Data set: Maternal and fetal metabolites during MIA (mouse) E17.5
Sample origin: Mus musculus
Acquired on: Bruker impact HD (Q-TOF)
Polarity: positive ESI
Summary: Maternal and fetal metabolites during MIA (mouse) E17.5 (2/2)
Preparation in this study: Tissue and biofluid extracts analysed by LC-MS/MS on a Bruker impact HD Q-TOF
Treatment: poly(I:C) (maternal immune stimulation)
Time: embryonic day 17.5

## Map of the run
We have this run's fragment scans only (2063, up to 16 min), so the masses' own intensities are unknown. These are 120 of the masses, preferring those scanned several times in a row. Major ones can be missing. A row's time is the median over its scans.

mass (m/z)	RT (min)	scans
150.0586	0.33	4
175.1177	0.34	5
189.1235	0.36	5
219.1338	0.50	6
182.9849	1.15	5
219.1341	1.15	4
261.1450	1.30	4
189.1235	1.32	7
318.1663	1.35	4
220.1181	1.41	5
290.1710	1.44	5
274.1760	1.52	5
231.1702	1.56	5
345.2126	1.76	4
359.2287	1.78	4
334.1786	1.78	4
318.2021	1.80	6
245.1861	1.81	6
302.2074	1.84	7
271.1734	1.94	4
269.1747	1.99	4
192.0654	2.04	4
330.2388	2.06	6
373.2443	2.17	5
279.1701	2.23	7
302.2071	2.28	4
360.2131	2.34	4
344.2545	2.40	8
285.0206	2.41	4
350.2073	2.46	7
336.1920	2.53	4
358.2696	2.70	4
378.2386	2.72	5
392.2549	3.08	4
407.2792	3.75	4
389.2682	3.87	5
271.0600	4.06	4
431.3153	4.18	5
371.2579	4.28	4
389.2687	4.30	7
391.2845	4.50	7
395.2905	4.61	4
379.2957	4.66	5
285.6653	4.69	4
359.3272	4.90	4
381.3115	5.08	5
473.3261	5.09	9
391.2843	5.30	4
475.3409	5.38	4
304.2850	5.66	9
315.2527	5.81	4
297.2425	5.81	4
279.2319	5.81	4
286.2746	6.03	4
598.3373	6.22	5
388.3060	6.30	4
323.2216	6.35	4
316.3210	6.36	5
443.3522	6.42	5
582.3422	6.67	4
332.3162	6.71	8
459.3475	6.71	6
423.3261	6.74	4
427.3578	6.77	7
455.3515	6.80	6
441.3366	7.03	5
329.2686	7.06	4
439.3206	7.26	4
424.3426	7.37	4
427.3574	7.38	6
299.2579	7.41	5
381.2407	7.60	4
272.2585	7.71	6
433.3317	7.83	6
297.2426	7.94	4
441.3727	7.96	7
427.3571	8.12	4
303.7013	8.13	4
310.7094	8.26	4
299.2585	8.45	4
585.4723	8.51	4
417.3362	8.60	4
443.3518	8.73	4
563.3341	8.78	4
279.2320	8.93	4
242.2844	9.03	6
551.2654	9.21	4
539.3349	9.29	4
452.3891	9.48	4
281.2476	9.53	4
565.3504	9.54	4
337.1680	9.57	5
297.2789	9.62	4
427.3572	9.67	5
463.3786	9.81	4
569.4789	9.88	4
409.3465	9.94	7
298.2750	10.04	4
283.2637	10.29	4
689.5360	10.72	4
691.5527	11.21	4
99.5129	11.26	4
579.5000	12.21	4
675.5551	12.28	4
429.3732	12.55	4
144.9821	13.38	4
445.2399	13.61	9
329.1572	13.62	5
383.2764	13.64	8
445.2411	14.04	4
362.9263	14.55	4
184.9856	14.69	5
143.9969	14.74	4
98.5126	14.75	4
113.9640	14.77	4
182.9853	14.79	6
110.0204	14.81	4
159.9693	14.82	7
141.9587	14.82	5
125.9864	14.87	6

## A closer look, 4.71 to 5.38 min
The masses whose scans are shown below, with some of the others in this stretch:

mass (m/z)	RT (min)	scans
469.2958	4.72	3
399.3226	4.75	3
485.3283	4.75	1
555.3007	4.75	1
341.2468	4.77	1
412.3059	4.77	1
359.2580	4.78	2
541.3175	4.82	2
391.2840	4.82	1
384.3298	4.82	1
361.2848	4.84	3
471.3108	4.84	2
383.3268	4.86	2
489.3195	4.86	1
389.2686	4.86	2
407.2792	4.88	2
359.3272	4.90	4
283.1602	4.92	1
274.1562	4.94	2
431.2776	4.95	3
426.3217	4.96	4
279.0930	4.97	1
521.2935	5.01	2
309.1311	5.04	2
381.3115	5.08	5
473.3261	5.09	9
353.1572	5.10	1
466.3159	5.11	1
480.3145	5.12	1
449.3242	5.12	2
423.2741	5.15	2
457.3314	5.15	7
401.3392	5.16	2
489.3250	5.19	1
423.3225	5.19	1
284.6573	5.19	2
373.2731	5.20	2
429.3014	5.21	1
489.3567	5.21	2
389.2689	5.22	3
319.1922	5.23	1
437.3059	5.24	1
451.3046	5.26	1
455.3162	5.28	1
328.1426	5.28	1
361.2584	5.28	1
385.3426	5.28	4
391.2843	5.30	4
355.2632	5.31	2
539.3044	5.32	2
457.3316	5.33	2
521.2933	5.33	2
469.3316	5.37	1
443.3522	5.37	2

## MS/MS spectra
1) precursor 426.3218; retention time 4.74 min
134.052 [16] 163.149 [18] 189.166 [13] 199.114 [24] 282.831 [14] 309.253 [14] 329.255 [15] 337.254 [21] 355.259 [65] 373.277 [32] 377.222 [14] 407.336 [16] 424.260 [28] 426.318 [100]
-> Tentative composition C24H44NO5+.

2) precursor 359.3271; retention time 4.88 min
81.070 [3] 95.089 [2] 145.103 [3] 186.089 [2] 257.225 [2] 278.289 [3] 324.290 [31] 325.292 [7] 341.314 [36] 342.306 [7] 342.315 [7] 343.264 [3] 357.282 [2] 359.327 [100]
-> Tentative composition C20H43N2O3+. (p = 0.87).
Peak formulas, by exact mass:
  81.070: C6H9+
  257.225: C14H29N2O2+
  324.290: C20H38NO2+ (H2O + NH3 lost)
  341.314: C20H41N2O2+ (H2O lost)
  359.327: precursor

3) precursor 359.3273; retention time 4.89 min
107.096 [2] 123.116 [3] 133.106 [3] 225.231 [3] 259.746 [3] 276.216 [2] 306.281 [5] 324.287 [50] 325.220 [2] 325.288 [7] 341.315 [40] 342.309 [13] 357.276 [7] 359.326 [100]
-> Tentative composition C20H43N2O3+. A better scan would help confirm this.

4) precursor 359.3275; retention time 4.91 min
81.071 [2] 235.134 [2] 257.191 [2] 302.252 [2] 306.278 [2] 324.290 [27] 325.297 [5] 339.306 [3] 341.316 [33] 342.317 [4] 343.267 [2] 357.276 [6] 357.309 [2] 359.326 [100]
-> Tentative composition C20H43N2O3+. A better scan would help confirm this. (p = 0.85).
Peak formulas, by exact mass:
  81.071: C6H9+
  306.278: C20H36NO+ (2 H2O + NH3 lost)
  324.290: C20H38NO2+ (H2O + NH3 lost)
  341.316: C20H41N2O2+ (H2O lost)
  359.326: precursor

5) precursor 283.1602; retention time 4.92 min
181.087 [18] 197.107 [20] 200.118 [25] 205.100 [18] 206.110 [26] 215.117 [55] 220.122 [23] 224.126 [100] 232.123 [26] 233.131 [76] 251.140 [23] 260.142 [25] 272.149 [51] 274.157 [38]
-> No confident formula. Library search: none.

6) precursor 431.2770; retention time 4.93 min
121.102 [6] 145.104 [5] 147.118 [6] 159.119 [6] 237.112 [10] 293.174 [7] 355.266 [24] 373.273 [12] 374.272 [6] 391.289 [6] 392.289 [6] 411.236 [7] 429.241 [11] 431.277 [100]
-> Ion formula C24H40NaO5+; adduct and structure open. (p = 0.90).
Peak formulas, by exact mass:
  121.102: C9H13+
  147.118: C11H15+
  237.112: C13H17O4+
  355.266: C24H35O2+
  431.277: precursor

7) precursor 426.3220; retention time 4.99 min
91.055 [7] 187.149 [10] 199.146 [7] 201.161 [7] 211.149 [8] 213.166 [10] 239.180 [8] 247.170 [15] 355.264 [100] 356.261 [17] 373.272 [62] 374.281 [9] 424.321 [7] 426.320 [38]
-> Tentatively cholic acid, CC(CCC(=O)O)C1CCC2C3C(O)CC4CC(O)CCC4(C)C3CC(O)C12C or a related isomer (C24H40O5, [M+NH4]+). (p = 0.55). Likely class: Steroids and steroid derivatives.
Candidates for C24H40O5 [M+NH4]+, with the chance of each:
  cholic acid, CC(CCC(=O)O)C1CCC2C3C(O)CC4CC(O)CCC4(C)C3CC(O)C12C (34%)
  1,3,12-Trihydroxycholan-24-oic acid, CC(CCC(=O)O)C1CCC2C3CCC4CC(O)CC(O)C4(C)C3CC(O)C12C (7%)
  CC(CCC(=O)O)C1CC(O)C2C3CCC4CC(O)CCC4(C)C3C(O)CC12C (5%)
  avicholic acid, CC(CCC(=O)O)C1C(O)CC2C3C(O)CC4CC(O)CCC4(C)C3CCC21C (5%)
  1beta,3alpha,7alpha-Trihydroxy-5beta-cholan-24-oic Acid, CC(CCC(=O)O)C1CCC2C3C(O)CC4CC(O)CC(O)C4(C)C3CCC12C (4%)
  none of these (45%)
Peak formulas, by exact mass:
  91.055: C7H7+
  187.149: C14H19+
  211.149: C16H19+
  213.166: C16H21+
  355.264: C24H35O2+
  356.261: C23H34NO2+
  373.272: C24H37O3+ (2 H2O + NH3 lost)
  426.320: precursor

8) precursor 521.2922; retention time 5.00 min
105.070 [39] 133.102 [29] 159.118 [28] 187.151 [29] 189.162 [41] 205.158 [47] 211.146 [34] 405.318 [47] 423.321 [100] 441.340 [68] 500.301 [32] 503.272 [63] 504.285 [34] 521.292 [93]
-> Low-mass fragments fit 159.118 C12H15+, 133.102 C10H13+, 105.070 C8H9+. No confident formula. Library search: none.

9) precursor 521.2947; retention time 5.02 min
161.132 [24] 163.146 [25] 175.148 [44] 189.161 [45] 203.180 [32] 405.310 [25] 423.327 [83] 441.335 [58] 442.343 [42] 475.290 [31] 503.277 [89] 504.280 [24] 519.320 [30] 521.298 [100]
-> Mass differences fit CH2O2 to 475.290. No confident formula. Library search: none.

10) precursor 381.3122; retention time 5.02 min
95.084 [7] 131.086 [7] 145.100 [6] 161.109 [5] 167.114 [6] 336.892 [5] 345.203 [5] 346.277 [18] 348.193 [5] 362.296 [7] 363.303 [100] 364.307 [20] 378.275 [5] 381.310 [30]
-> Tentative composition C22H41N2O3+. A better scan would help confirm this. (p = 0.75).
Peak formulas, by exact mass:
  95.084: C7H11+
  131.086: C10H11+
  346.277: C22H36NO2+ (H2O + NH3 lost)
  363.303: C22H39N2O2+ (H2O lost)
  381.310: precursor

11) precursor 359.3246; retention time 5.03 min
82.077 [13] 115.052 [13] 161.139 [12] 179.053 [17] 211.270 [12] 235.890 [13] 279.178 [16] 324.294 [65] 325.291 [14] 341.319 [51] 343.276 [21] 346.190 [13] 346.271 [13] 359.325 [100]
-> Tentative composition C20H43N2O3+. A better scan would help confirm this. Much of the strong signal is not assigned to this ion.

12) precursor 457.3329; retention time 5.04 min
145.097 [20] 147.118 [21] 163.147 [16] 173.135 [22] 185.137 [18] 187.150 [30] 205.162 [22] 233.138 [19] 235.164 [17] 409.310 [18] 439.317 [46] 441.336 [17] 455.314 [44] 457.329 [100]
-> Ion formula C29H45O4+; adduct and structure open.

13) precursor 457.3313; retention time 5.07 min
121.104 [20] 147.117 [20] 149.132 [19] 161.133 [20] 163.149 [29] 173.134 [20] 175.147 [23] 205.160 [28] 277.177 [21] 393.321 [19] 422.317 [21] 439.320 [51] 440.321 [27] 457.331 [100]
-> Likely formula C29H44O4 ([M+H]+, ion C29H45O4+).

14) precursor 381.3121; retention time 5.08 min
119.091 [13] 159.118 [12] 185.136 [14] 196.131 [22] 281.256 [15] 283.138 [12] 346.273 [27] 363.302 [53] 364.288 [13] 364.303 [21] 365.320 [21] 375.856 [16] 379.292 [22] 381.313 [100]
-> Tentative composition C22H41N2O3+.

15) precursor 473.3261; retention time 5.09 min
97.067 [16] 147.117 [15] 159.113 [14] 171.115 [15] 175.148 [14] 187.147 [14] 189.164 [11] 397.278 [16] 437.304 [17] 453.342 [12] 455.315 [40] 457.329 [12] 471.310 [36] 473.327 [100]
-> Mass differences fit H2O to 455.315, 2 H2O to 437.304. Low-mass fragments fit 147.117 C11H15+. No confident formula. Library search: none.

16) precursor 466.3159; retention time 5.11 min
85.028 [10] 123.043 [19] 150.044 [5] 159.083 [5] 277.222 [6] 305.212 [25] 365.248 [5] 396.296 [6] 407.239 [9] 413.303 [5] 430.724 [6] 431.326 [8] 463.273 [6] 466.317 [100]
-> Tentative composition C26H44NO6+.

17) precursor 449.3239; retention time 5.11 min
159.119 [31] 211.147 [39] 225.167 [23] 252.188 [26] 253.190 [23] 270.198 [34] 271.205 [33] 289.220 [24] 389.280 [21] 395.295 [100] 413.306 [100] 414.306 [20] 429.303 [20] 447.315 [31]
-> Tentative composition C27H45O5+. Much of the strong signal is not assigned to this ion.

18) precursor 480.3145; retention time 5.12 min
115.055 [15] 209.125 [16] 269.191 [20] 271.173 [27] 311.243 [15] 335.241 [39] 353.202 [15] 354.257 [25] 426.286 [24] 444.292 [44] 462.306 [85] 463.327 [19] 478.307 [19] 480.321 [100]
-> Mass differences fit H2O to 462.306, 2 H2O to 444.292, 3 H2O to 426.286. Low-mass fragments fit 115.055 C9H7+. No confident formula. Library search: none.

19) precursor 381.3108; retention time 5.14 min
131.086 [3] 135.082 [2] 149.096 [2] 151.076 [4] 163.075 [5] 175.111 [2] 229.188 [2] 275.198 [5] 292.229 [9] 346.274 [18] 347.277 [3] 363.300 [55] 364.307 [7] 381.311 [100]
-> Tentative composition C22H41N2O3+. (p = 0.82).
Peak formulas, by exact mass:
  131.086: C10H11+
  149.096: C10H13O+
  151.076: C9H11O2+
  163.075: C10H11O2+
  292.229: C18H30NO2+ (C4H11NO lost)
  346.274: C22H36NO2+ (H2O + NH3 lost)
  363.300: C22H39N2O2+ (H2O lost)
  381.311: precursor

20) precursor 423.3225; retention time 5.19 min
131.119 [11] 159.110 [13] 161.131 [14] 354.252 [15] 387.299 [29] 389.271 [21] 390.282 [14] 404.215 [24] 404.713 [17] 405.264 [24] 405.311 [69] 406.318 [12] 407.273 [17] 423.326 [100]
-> Mass differences fit H2O to 405.311. Low-mass fragments fit 131.119 C6H15N2O+. No confident formula. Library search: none.

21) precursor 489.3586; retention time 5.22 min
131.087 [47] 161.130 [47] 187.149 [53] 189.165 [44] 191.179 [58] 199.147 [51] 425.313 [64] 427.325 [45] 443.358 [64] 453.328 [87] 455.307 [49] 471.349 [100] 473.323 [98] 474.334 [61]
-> Ion formula C30H49O5+; adduct and structure open. (p = 1.00).
Candidates for C30H48O5 [M+H]+, with the chance of each:
  euscaphic acid, CC1CCC2(C(=O)O)CCC3(C)C(=CCC4C5(C)CC(O)C(O)C(C)(C)C5CCC43C)C2C1(C)O (16%)
  bayogenin, CC1(C)CCC2(C(=O)O)CCC3(C)C(=CCC4C5(C)CC(O)C(O)C(C)(CO)C5CCC43C)C2C1 (6%)
  uncaric acid, CC1CCC2(C(=O)O)CCC3(C)C(=CCC4C5(C)CCC(O)C(C)(C)C5C(O)CC43C)C2C1(C)O (5%)
  none of these (73%)
Peak formulas, by exact mass:
  131.087: C10H11+
  187.149: C14H19+
  189.165: C14H21+
  191.179: C14H23+
  199.147: C15H19+
  427.325: C28H43O3+ (C2H6O2 lost)
  471.349: C30H47O4+ (H2O lost)
  473.323: C29H45O5+ (CH4 lost)

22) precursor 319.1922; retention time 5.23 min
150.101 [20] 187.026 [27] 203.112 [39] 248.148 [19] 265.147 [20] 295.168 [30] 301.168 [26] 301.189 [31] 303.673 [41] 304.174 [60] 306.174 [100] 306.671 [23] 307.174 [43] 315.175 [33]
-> No confident formula. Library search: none.

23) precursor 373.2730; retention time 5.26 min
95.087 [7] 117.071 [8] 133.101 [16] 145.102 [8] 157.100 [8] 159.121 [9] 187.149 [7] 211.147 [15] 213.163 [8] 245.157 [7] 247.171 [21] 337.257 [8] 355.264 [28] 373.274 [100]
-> Ion formula C24H37O3+; adduct and structure open. (p = 1.00).
Peak formulas, by exact mass:
  117.071: C9H9+
  133.101: C10H13+
  145.102: C11H13+
  157.100: C12H13+
  187.149: C14H19+
  211.147: C16H19+
  213.163: C16H21+
  247.171: C16H23O2+
  355.264: C24H35O2+ (H2O lost)
  373.274: precursor

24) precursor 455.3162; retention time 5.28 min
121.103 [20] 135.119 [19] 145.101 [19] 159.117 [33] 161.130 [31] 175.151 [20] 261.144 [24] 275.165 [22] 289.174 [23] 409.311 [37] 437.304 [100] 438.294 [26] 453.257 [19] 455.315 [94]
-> Tentative composition C29H43O4+.

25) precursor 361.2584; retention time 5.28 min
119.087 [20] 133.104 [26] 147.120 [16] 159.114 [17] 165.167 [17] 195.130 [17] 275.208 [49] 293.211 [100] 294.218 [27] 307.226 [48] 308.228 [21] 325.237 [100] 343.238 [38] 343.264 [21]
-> Mass differences fit 2 H2O to 325.237, 3 H2O to 307.226. No confident formula. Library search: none.

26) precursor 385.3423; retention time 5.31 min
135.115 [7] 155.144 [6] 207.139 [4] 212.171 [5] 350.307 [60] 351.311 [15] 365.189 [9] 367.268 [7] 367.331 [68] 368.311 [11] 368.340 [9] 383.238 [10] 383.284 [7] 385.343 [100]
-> Ion formula C22H45N2O3+; adduct and structure open. (p = 0.93).
Peak formulas, by exact mass:
  155.144: C10H19O+
  207.139: C13H19O2+
  350.307: C22H40NO2+ (H2O + NH3 lost)
  367.331: C22H43N2O2+ (H2O lost)
  385.343: precursor

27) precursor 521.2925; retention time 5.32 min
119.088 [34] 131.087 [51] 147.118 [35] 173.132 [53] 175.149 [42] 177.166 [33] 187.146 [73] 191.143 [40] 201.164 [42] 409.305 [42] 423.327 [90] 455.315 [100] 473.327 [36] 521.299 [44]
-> Tentative composition C29H45O6S+. Another ion of the same compound would help confirm this. (p = 0.79).
Peak formulas, by exact mass:
  119.088: C6H15S+
  131.087: C10H11+
  147.118: C11H15+
  173.132: C13H17+
  175.149: C13H19+
  191.143: C13H19O+
  201.164: C15H21+
  423.327: C29H43O2+ (H2O4S lost)
  455.315: C29H43O4+ (H2O2S lost)
  473.327: C29H45O5+ (OS lost)
  521.299: precursor

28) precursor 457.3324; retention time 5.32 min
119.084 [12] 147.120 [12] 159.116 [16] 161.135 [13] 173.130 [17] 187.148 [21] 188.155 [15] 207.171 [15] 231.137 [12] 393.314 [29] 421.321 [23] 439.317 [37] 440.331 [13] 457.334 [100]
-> Likely formula C29H44O4 ([M+H]+, ion C29H45O4+).

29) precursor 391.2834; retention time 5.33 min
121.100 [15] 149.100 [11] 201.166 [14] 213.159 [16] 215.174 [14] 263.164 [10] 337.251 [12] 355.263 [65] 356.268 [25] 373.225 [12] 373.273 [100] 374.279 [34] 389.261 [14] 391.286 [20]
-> Ion formula C24H39O4+; adduct and structure open. (p = 1.00). Likely class: Steroids and steroid derivatives.
Candidates for C24H38O4 [M+H]+, with the chance of each:
  3a,7k-chenodeoxy-cholic-acid, CC(CCC(=O)O)C1CCC2C3C(=O)CC4CC(O)CCC4(C)C3CCC12C (7%)
  3beta-Hydroxy-11-oxo-5beta-cholan-24-oic Acid, CC(CCC(=O)O)C1CCC2C3CCC4CC(O)CCC4(C)C3C(=O)CC12C (4%)
  none of these (89%)
Peak formulas, by exact mass:
  263.164: C16H23O3+
  337.251: C24H33O+ (3 H2O lost)
  355.263: C24H35O2+ (2 H2O lost)
  373.273: C24H37O3+ (H2O lost)
  391.286: precursor

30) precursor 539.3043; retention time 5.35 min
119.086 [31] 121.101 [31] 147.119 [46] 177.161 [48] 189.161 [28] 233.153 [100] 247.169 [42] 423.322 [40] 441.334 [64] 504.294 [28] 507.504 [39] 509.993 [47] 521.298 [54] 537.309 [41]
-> Tentative composition C29H47O7S+.

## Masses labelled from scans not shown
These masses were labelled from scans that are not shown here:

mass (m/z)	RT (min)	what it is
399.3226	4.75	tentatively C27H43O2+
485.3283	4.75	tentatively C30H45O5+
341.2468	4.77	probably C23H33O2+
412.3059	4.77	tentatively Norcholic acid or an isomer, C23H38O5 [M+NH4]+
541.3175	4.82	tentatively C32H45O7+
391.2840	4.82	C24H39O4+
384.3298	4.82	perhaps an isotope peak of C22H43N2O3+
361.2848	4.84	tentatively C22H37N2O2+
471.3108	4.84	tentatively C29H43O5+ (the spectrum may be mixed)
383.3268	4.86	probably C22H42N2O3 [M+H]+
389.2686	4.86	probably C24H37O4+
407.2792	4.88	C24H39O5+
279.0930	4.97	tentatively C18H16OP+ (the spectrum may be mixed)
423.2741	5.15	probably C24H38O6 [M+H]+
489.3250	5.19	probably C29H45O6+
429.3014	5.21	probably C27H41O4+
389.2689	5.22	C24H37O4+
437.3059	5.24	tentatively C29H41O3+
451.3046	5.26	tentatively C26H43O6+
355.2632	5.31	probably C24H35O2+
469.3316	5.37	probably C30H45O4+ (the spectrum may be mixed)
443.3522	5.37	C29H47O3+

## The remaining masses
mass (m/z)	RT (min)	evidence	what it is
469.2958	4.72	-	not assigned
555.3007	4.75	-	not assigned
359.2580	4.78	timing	probably [M+H-2H2O]+ of the molecule that gives 412.3059 (tentatively Norcholic acid or an isomer)
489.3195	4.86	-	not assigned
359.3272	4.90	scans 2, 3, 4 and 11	tentatively C20H43N2O3+
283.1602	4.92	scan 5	not assigned
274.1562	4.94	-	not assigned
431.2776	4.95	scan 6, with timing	probably [M+Na]+ of the molecule that gives 426.3217 (tentatively cholic acid or an isomer)
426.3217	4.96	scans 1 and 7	tentatively cholic acid or an isomer, C24H40O5 [M+NH4]+
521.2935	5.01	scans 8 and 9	not assigned
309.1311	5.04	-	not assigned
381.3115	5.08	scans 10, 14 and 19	tentatively C22H41N2O3+
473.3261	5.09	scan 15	not assigned
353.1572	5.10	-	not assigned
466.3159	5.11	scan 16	tentatively C26H44NO6+
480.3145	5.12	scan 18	not assigned
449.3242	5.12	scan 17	tentatively C27H45O5+ (the spectrum may be mixed)
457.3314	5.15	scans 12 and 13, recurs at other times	probably C29H44O4 [M+H]+ (perhaps background, or a peak's tail)
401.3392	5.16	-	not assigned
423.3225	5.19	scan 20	not assigned
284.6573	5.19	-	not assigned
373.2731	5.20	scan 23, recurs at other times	C24H37O3+ (perhaps background, or a peak's tail)
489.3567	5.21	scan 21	C30H49O5+
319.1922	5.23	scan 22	not assigned
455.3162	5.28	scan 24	tentatively C29H43O4+
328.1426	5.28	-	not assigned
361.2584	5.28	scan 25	not assigned
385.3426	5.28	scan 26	C22H45N2O3+
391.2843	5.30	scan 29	C24H39O4+
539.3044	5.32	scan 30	tentatively C29H47O7S+
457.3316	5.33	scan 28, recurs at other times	probably C29H44O4 [M+H]+ (perhaps background, or a peak's tail)
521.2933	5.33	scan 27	tentatively C29H45O6S+

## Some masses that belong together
- At 4.77 min, 2 masses probably come from one molecule, tentatively Norcholic acid or an isomer (C23H38O5): 412.3059 [M+NH4]+ and 359.2580 [M+H-2H2O]+.
- At 4.96 min, 2 masses probably come from one molecule, tentatively cholic acid or an isomer (C24H40O5): 426.3217 [M+NH4]+ and 431.2776 [M+Na]+.